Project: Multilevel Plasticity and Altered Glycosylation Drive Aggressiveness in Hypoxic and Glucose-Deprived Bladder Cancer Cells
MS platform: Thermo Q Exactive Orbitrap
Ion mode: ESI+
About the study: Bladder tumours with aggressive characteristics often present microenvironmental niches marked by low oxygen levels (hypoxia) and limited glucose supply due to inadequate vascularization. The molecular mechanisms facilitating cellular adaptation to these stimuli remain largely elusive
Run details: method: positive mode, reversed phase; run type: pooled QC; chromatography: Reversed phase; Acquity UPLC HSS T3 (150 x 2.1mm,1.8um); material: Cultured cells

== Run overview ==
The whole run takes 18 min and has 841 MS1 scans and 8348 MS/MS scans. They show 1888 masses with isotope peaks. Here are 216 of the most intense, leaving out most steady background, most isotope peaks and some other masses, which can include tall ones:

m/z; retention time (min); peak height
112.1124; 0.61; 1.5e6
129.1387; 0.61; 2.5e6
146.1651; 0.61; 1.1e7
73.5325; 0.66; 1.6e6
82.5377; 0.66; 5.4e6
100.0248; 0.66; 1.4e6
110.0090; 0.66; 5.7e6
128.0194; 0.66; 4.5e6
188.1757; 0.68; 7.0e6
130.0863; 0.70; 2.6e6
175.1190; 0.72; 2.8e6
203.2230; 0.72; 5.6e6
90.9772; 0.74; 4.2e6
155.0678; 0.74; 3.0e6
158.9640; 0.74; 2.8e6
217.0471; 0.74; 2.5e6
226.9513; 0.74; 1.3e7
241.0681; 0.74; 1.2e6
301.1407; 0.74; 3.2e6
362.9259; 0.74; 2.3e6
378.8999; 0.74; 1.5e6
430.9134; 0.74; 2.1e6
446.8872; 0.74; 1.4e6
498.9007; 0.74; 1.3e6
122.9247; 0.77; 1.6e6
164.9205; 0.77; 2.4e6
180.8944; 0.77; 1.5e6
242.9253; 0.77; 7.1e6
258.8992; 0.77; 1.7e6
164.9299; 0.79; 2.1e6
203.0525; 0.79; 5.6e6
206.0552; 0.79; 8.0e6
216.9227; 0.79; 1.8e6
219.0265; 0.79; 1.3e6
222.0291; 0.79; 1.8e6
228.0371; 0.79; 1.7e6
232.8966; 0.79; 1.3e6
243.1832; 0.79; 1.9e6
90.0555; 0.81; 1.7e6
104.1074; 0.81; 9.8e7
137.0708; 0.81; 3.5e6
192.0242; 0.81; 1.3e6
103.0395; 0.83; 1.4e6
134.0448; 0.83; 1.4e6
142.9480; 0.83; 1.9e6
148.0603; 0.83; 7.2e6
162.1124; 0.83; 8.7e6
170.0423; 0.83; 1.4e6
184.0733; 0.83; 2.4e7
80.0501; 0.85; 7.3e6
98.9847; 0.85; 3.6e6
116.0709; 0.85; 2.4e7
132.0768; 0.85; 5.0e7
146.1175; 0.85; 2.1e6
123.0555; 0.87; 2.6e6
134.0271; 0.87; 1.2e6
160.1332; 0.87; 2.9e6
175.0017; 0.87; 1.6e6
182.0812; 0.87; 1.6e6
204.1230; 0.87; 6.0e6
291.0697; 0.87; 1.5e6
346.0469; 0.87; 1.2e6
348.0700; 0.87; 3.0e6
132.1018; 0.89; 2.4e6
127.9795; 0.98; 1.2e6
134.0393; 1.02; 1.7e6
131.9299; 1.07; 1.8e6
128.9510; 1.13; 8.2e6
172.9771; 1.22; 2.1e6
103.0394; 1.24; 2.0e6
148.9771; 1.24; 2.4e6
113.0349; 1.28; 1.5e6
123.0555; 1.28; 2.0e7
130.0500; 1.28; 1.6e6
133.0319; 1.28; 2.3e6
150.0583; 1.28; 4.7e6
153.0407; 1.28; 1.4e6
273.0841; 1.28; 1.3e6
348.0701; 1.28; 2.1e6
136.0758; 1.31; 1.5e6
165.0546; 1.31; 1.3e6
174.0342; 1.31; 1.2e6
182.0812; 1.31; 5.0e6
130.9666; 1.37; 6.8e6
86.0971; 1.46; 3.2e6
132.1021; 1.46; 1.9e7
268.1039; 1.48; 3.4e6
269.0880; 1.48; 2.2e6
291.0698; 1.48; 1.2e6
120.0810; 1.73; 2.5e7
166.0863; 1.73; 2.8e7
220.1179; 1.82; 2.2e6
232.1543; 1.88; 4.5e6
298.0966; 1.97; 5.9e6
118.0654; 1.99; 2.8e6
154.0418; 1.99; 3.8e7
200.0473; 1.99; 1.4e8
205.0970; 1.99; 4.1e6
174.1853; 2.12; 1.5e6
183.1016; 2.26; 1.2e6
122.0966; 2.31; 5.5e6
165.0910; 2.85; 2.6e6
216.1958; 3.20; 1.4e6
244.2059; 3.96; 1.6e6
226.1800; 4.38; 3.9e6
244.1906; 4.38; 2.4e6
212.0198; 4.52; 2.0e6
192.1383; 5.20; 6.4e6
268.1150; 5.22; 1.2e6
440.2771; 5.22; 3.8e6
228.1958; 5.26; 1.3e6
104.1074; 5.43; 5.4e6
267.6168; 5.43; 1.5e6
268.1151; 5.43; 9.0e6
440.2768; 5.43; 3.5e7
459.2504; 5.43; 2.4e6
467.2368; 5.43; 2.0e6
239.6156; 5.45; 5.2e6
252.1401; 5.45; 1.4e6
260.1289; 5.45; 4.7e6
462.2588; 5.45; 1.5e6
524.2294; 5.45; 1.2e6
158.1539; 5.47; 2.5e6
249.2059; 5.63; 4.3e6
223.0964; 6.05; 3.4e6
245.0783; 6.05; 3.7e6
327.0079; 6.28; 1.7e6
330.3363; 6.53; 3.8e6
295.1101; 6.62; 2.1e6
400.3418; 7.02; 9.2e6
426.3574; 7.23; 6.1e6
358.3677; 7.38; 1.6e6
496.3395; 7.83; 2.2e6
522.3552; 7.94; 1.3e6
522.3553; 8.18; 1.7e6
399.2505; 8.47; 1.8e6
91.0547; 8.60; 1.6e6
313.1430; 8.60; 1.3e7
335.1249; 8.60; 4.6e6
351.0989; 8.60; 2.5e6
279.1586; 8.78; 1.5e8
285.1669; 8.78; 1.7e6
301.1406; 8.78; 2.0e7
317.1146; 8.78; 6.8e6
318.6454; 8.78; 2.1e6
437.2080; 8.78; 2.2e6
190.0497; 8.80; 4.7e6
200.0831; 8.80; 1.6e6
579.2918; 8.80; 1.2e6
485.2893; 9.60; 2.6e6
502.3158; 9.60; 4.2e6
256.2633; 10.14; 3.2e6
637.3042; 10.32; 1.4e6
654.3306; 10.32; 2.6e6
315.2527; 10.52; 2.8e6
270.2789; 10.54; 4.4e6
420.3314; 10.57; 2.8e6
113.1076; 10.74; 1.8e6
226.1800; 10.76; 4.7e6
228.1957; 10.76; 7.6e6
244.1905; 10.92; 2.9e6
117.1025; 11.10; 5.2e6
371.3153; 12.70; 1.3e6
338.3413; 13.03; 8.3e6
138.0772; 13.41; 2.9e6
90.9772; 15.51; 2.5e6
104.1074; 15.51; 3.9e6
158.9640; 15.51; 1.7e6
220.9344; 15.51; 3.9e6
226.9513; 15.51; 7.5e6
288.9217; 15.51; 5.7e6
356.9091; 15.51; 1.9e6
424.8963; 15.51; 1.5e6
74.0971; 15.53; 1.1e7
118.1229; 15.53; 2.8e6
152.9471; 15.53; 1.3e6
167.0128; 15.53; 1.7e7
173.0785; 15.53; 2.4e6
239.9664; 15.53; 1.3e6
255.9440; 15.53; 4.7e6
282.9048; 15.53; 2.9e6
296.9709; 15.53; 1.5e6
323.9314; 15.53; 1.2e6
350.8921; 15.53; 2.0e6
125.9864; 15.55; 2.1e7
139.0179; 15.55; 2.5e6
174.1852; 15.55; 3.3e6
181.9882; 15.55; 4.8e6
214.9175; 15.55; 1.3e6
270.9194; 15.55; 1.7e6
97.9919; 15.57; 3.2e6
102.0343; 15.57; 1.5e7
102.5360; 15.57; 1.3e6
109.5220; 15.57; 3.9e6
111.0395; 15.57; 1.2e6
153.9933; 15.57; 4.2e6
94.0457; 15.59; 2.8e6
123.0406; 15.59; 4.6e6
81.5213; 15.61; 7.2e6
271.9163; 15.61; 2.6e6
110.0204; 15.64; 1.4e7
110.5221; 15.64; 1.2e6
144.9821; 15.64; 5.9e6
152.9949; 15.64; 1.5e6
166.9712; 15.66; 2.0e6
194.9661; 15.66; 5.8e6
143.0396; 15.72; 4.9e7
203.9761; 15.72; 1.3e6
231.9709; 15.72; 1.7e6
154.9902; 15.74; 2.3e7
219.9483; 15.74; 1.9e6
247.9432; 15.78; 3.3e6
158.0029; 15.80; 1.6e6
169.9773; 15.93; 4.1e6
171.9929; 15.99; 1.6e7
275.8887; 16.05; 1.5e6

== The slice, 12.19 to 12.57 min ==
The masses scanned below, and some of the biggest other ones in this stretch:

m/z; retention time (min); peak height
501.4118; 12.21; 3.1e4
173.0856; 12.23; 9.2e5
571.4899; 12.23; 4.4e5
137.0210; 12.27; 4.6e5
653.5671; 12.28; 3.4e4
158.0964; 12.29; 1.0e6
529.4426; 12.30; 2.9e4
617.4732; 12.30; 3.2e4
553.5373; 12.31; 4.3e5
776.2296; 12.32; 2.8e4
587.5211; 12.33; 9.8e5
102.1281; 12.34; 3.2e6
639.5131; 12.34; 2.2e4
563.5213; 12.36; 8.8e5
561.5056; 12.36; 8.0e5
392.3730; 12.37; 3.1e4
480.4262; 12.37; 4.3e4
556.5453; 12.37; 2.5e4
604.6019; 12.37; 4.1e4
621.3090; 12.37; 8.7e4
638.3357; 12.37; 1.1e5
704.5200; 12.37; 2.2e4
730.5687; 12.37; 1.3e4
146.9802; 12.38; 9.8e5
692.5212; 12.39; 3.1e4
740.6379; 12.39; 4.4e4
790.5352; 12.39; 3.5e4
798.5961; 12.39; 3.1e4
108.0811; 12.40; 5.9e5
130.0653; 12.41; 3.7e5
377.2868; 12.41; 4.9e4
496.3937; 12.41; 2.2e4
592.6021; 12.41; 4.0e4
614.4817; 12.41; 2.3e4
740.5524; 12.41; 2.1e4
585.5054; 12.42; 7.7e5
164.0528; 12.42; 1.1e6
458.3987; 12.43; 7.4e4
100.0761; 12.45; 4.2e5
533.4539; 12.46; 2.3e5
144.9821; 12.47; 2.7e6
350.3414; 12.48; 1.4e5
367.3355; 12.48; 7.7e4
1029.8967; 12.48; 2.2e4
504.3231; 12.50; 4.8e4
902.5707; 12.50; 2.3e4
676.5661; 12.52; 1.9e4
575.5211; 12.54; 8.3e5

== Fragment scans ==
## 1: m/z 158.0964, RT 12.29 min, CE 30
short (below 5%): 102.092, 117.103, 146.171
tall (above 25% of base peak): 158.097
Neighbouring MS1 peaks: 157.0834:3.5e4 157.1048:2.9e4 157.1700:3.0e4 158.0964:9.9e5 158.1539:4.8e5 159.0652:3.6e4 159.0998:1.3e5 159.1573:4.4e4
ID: Ion formula probably C11H12N+. A better scan would help confirm this.

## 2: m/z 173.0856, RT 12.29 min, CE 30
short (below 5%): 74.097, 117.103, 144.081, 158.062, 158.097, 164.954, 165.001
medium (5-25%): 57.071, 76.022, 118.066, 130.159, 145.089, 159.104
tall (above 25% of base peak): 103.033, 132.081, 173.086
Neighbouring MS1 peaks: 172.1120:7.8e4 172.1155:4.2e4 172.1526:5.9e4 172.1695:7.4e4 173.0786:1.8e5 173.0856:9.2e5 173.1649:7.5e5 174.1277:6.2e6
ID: Ion formula probably C6H13N4S+. The spectrum may be mixed.

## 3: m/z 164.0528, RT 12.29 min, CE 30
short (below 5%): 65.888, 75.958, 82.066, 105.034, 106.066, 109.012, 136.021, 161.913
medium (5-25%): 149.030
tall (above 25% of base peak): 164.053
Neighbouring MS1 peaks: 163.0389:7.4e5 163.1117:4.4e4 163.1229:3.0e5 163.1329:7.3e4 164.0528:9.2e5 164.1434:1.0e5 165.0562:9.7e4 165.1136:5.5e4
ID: Likely formula C9H9NS ([M+H]+, ion C9H10NS+).
Candidates for C9H9NS [M+H]+, with the chance of each:
- 2-ethyl-1,3-benzothiazole, CCc1nc2ccccc2s1 43%
- something else 57%
Peak formulas, by exact mass:
- 164.053 = C9H10NS+ (precursor)
- 149.030 = C8H7NS+•
- 136.021 = C7H6NS+
- 109.012 = C6H5S+
- 106.066 = C7H8N+
- 82.066 = C5H8N+

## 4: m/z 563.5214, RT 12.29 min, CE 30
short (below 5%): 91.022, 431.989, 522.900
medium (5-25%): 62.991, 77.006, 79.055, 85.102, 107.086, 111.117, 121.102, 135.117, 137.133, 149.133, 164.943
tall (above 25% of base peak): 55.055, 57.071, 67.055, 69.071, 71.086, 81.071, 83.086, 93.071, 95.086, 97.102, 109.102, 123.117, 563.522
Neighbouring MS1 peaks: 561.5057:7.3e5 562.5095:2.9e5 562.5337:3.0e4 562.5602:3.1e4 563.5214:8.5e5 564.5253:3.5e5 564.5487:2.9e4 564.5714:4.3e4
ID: Formula candidates: C37H71OS+ 0.42. Low-mass fragments fit 149.133 C11H17+, 137.133 C10H17+, 135.117 C10H15+, 123.117 C9H15+, 121.102 C9H13+, 111.117 C8H15+, 109.102 C8H13+, 107.086 C8H11+, 97.102 C7H13+, 95.086 C7H11+, 93.071 C7H9+, 85.102 C6H13+, 83.086 C6H11+, 81.071 C6H9+, 79.055 C6H7+, 71.086 C5H11+, 69.071 C5H9+, 67.055 C5H7+, 57.071 C4H9+, 55.055 C4H7+.

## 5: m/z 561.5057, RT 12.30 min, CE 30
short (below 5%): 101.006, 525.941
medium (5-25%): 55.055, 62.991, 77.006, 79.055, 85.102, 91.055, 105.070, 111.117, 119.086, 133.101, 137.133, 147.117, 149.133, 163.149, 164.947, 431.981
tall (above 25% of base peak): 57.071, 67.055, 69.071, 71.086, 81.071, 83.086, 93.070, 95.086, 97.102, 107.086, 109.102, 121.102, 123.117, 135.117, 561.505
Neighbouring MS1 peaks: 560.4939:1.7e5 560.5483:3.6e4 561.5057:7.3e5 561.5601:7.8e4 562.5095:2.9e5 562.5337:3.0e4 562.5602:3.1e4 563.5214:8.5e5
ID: Formula candidates: C37H69OS+ 0.42. Low-mass fragments fit 163.149 C12H19+, 149.133 C11H17+, 147.117 C11H15+, 137.133 C10H17+, 135.117 C10H15+, 133.101 C10H13+, 123.117 C9H15+, 121.102 C9H13+, 119.086 C9H11+, 111.117 C8H15+, 109.102 C8H13+, 107.086 C8H11+, 105.070 C8H9+, 97.102 C7H13+, 95.086 C7H11+, 93.070 C7H9+, 91.055 C7H7+, 85.102 C6H13+, 83.086 C6H11+, 81.071 C6H9+, 79.055 C6H7+, 71.086 C5H11+, 69.071 C5H9+, 67.055 C5H7+, 57.071 C4H9+, 55.055 C4H7+.

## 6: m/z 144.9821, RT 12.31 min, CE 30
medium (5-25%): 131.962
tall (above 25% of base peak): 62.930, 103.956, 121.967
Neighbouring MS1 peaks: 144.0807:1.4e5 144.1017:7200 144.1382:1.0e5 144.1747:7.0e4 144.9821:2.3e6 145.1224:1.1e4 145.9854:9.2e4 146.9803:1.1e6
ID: Likely inorganic or metal-containing ion.

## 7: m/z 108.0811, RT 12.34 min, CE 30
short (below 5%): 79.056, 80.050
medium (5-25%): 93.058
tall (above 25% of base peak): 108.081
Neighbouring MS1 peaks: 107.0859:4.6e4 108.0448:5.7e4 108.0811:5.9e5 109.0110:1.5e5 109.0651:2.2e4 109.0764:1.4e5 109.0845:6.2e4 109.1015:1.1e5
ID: Ion formula probably C7H10N+.
Candidates for C7H9N [M+H]+, with the chance of each:
- 3-ethylpyridine, CCc1cccnc1 7%
- 2,4-Lutidine, Cc1ccnc(C)c1 7%
- 4-Methylaniline, Cc1ccc(N)cc1 6%
- something else 80%
Peak formulas, by exact mass:
- 108.081 = C7H10N+ (precursor)
- 93.058 = C6H7N+•
- 80.050 = C5H6N+

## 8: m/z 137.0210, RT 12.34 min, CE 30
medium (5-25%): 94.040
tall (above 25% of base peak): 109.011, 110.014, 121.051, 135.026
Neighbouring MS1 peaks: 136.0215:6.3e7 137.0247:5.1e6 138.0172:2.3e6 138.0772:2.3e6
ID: Unassigned. The spectrum may be mixed.

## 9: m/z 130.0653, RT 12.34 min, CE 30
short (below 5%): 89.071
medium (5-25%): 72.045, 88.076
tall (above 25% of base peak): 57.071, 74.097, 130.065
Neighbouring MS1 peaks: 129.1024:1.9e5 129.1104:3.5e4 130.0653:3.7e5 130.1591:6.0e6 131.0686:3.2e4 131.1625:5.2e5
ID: Low-mass fragments fit 57.071 C4H9+. The spectrum may be mixed.

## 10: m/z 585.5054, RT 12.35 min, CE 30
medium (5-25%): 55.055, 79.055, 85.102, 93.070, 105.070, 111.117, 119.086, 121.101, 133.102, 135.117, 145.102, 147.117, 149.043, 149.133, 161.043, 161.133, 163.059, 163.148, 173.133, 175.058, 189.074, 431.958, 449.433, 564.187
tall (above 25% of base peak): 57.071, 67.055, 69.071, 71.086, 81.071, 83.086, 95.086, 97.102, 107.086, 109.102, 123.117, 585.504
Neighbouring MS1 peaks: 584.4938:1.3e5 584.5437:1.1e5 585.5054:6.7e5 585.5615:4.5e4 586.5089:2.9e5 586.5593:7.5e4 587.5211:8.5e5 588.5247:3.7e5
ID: Low-mass fragments fit 173.133 C13H17+, 163.148 C12H19+, 161.133 C12H17+, 149.133 C11H17+, 147.117 C11H15+, 145.102 C11H13+, 135.117 C10H15+, 133.102 C10H13+, 123.117 C9H15+, 121.101 C9H13+, 119.086 C9H11+, 111.117 C8H15+, 109.102 C8H13+, 107.086 C8H11+, 105.070 C8H9+, 97.102 C7H13+, 95.086 C7H11+, 93.070 C7H9+, 85.102 C6H13+, 83.086 C6H11+, 81.071 C6H9+, 79.055 C6H7+, 71.086 C5H11+, 69.071 C5H9+, 67.055 C5H7+, 55.055 C4H7+.

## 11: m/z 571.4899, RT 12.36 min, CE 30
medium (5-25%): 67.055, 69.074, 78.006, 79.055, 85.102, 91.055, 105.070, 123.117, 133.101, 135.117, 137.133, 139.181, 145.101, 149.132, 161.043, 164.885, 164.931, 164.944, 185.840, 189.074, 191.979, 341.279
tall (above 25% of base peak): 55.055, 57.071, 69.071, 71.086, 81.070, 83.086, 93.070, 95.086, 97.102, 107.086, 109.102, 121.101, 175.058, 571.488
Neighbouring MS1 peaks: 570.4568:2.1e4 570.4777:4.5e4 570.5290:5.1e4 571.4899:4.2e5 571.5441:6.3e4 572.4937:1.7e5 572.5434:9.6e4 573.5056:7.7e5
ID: Low-mass fragments fit 137.133 C10H17+, 135.117 C10H15+, 133.101 C10H13+, 123.117 C9H15+, 121.101 C9H13+, 109.102 C8H13+, 107.086 C8H11+, 105.070 C8H9+, 97.102 C7H13+, 95.086 C7H11+, 93.070 C7H9+, 91.055 C7H7+, 85.102 C6H13+, 83.086 C6H11+, 81.070 C6H9+, 79.055 C6H7+, 71.086 C5H11+, 69.071 C5H9+, 67.055 C5H7+, 57.071 C4H9+, 55.055 C4H7+.

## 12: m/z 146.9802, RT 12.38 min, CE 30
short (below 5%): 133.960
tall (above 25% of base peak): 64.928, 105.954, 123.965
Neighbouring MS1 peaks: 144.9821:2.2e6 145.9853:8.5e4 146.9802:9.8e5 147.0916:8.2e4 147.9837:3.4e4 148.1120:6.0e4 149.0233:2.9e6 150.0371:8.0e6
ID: Likely inorganic or metal-containing ion.

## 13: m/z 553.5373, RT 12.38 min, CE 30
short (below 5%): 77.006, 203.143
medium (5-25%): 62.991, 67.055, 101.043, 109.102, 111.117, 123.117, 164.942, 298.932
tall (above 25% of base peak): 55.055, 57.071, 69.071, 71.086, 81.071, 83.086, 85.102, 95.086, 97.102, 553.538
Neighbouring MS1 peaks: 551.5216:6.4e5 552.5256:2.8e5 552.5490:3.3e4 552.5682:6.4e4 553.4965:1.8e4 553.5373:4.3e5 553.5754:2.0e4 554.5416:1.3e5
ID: Low-mass fragments fit 123.117 C9H15+, 111.117 C8H15+, 109.102 C8H13+, 97.102 C7H13+, 95.086 C7H11+, 85.102 C6H13+, 83.086 C6H11+, 81.071 C6H9+, 71.086 C5H11+, 69.071 C5H9+, 67.055 C5H7+, 57.071 C4H9+, 55.055 C4H7+.

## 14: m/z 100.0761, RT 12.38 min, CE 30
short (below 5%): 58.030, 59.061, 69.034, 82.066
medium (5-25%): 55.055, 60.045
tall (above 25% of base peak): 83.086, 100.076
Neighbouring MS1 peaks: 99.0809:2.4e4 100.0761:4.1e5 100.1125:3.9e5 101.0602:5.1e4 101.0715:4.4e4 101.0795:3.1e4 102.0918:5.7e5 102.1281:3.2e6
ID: Ion formula probably C5H10NO+. The spectrum may be mixed.
Peak formulas, by exact mass:
- 100.076 = C5H10NO+ (precursor)
- 82.066 = C5H8N+
- 69.034 = C4H5O+
- 60.045 = C2H6NO+
- 58.030 = C2H4NO+
- 55.055 = C4H7+

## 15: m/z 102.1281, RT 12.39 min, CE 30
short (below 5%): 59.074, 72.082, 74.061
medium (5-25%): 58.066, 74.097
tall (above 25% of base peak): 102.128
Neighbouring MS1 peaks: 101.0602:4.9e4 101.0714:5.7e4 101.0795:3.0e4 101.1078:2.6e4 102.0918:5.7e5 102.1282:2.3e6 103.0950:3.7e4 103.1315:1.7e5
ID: [M+H]+ of C6H15N, probably Triethylamine, CCN(CC)CC. Class: Organonitrogen compounds.
Candidates for C6H15N [M+H]+, with the chance of each:
- Triethylamine, CCN(CC)CC 76%
- something else 24%
Peak formulas, by exact mass:
- 102.128 = C6H16N+ (precursor)
- 74.097 = C4H12N+
- 72.082 = C4H10N+
- 58.066 = C3H8N+

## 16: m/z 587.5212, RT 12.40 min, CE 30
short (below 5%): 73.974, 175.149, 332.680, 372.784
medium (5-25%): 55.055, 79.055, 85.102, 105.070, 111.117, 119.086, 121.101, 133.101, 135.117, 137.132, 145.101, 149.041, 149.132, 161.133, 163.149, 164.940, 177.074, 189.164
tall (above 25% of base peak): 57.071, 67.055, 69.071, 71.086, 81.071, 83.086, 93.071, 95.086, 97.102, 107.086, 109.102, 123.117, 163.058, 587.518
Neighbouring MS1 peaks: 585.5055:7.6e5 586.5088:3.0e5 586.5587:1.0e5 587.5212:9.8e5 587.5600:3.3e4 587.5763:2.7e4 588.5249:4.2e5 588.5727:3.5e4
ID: Formula candidates: C39H71OS+ 0.36. Low-mass fragments fit 163.149 C12H19+, 161.133 C12H17+, 145.101 C11H13+, 135.117 C10H15+, 123.117 C9H15+, 121.101 C9H13+, 119.086 C9H11+, 111.117 C8H15+, 109.102 C8H13+, 107.086 C8H11+, 105.070 C8H9+, 97.102 C7H13+, 95.086 C7H11+, 93.071 C7H9+, 85.102 C6H13+, 83.086 C6H11+, 81.071 C6H9+, 79.055 C6H7+, 71.086 C5H11+, 69.071 C5H9+, 67.055 C5H7+, 57.071 C4H9+, 55.055 C4H7+.

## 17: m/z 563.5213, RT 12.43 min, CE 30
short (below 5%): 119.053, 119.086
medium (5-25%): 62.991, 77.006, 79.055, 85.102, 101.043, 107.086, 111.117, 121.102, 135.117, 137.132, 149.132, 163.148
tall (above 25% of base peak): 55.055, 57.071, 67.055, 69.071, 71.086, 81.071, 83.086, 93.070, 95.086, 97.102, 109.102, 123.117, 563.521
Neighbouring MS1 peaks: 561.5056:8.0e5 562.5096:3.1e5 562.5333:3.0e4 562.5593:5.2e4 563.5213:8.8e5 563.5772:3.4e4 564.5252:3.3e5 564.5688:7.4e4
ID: Formula candidates: C37H71OS+ 0.36. Low-mass fragments fit 163.148 C12H19+, 149.132 C11H17+, 137.132 C10H17+, 135.117 C10H15+, 123.117 C9H15+, 121.102 C9H13+, 111.117 C8H15+, 109.102 C8H13+, 107.086 C8H11+, 97.102 C7H13+, 95.086 C7H11+, 93.070 C7H9+, 85.102 C6H13+, 83.086 C6H11+, 81.071 C6H9+, 79.055 C6H7+, 71.086 C5H11+, 69.071 C5H9+, 67.055 C5H7+, 57.071 C4H9+, 55.055 C4H7+.

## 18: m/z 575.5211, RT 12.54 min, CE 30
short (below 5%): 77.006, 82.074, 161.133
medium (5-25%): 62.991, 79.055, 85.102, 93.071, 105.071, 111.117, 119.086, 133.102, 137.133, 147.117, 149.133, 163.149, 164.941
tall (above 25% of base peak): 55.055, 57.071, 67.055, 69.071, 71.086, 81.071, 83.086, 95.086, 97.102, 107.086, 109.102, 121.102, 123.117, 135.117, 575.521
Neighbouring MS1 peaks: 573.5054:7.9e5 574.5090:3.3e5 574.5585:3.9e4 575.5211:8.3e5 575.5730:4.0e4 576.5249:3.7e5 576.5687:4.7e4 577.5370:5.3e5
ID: Low-mass fragments fit 163.149 C12H19+, 149.133 C11H17+, 147.117 C11H15+, 137.133 C10H17+, 135.117 C10H15+, 133.102 C10H13+, 123.117 C9H15+, 121.102 C9H13+, 119.086 C9H11+, 111.117 C8H15+, 109.102 C8H13+, 107.086 C8H11+, 105.071 C8H9+, 97.102 C7H13+, 95.086 C7H11+, 93.071 C7H9+, 85.102 C6H13+, 83.086 C6H11+, 81.071 C6H9+, 79.055 C6H7+, 71.086 C5H11+, 69.071 C5H9+, 67.055 C5H7+, 57.071 C4H9+.

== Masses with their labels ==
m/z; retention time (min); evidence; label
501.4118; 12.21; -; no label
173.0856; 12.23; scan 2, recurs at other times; tentatively C6H13N4S+ (the spectrum may be mixed) (perhaps background, or a peak's tail)
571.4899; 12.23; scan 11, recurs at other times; no label (perhaps background, or a peak's tail)
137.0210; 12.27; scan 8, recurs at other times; no label (perhaps background, or a peak's tail)
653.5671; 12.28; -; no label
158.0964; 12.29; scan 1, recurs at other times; tentatively C11H12N+ (perhaps background, or a peak's tail)
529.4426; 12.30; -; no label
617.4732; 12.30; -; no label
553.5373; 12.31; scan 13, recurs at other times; no label (perhaps background, or a peak's tail)
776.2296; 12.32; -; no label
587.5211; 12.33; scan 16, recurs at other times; no label (perhaps background, or a peak's tail)
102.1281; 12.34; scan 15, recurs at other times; likely Triethylamine, C6H15N [M+H]+, usually a lab contaminant (perhaps background, or a peak's tail)
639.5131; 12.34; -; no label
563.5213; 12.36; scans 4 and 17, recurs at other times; no label (perhaps background, or a peak's tail)
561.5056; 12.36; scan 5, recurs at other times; no label (perhaps background, or a peak's tail)
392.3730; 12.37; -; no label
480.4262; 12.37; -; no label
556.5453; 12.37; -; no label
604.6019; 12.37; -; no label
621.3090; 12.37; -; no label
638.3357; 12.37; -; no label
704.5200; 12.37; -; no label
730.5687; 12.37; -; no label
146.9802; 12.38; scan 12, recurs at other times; probably an inorganic or metal-containing ion (perhaps background, or a peak's tail)
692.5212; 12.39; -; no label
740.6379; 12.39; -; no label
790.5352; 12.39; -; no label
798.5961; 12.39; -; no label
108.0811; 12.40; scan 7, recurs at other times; tentatively C7H10N+ (perhaps background, or a peak's tail)
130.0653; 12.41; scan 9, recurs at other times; no label (perhaps background, or a peak's tail)
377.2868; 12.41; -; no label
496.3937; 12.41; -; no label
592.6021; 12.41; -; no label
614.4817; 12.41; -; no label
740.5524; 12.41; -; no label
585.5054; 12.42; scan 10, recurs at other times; no label (perhaps background, or a peak's tail)
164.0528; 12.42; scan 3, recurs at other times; probably C9H9NS [M+H]+ (perhaps background, or a peak's tail)
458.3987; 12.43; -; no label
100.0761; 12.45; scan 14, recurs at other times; tentatively C5H10NO+ (the spectrum may be mixed) (perhaps background, or a peak's tail)
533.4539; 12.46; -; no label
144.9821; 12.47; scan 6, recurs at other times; probably an inorganic or metal-containing ion (perhaps background, or a peak's tail)
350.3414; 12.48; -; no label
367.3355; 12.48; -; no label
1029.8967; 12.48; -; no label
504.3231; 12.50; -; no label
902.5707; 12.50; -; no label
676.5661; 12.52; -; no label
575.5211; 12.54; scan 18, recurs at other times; no label (perhaps background, or a peak's tail)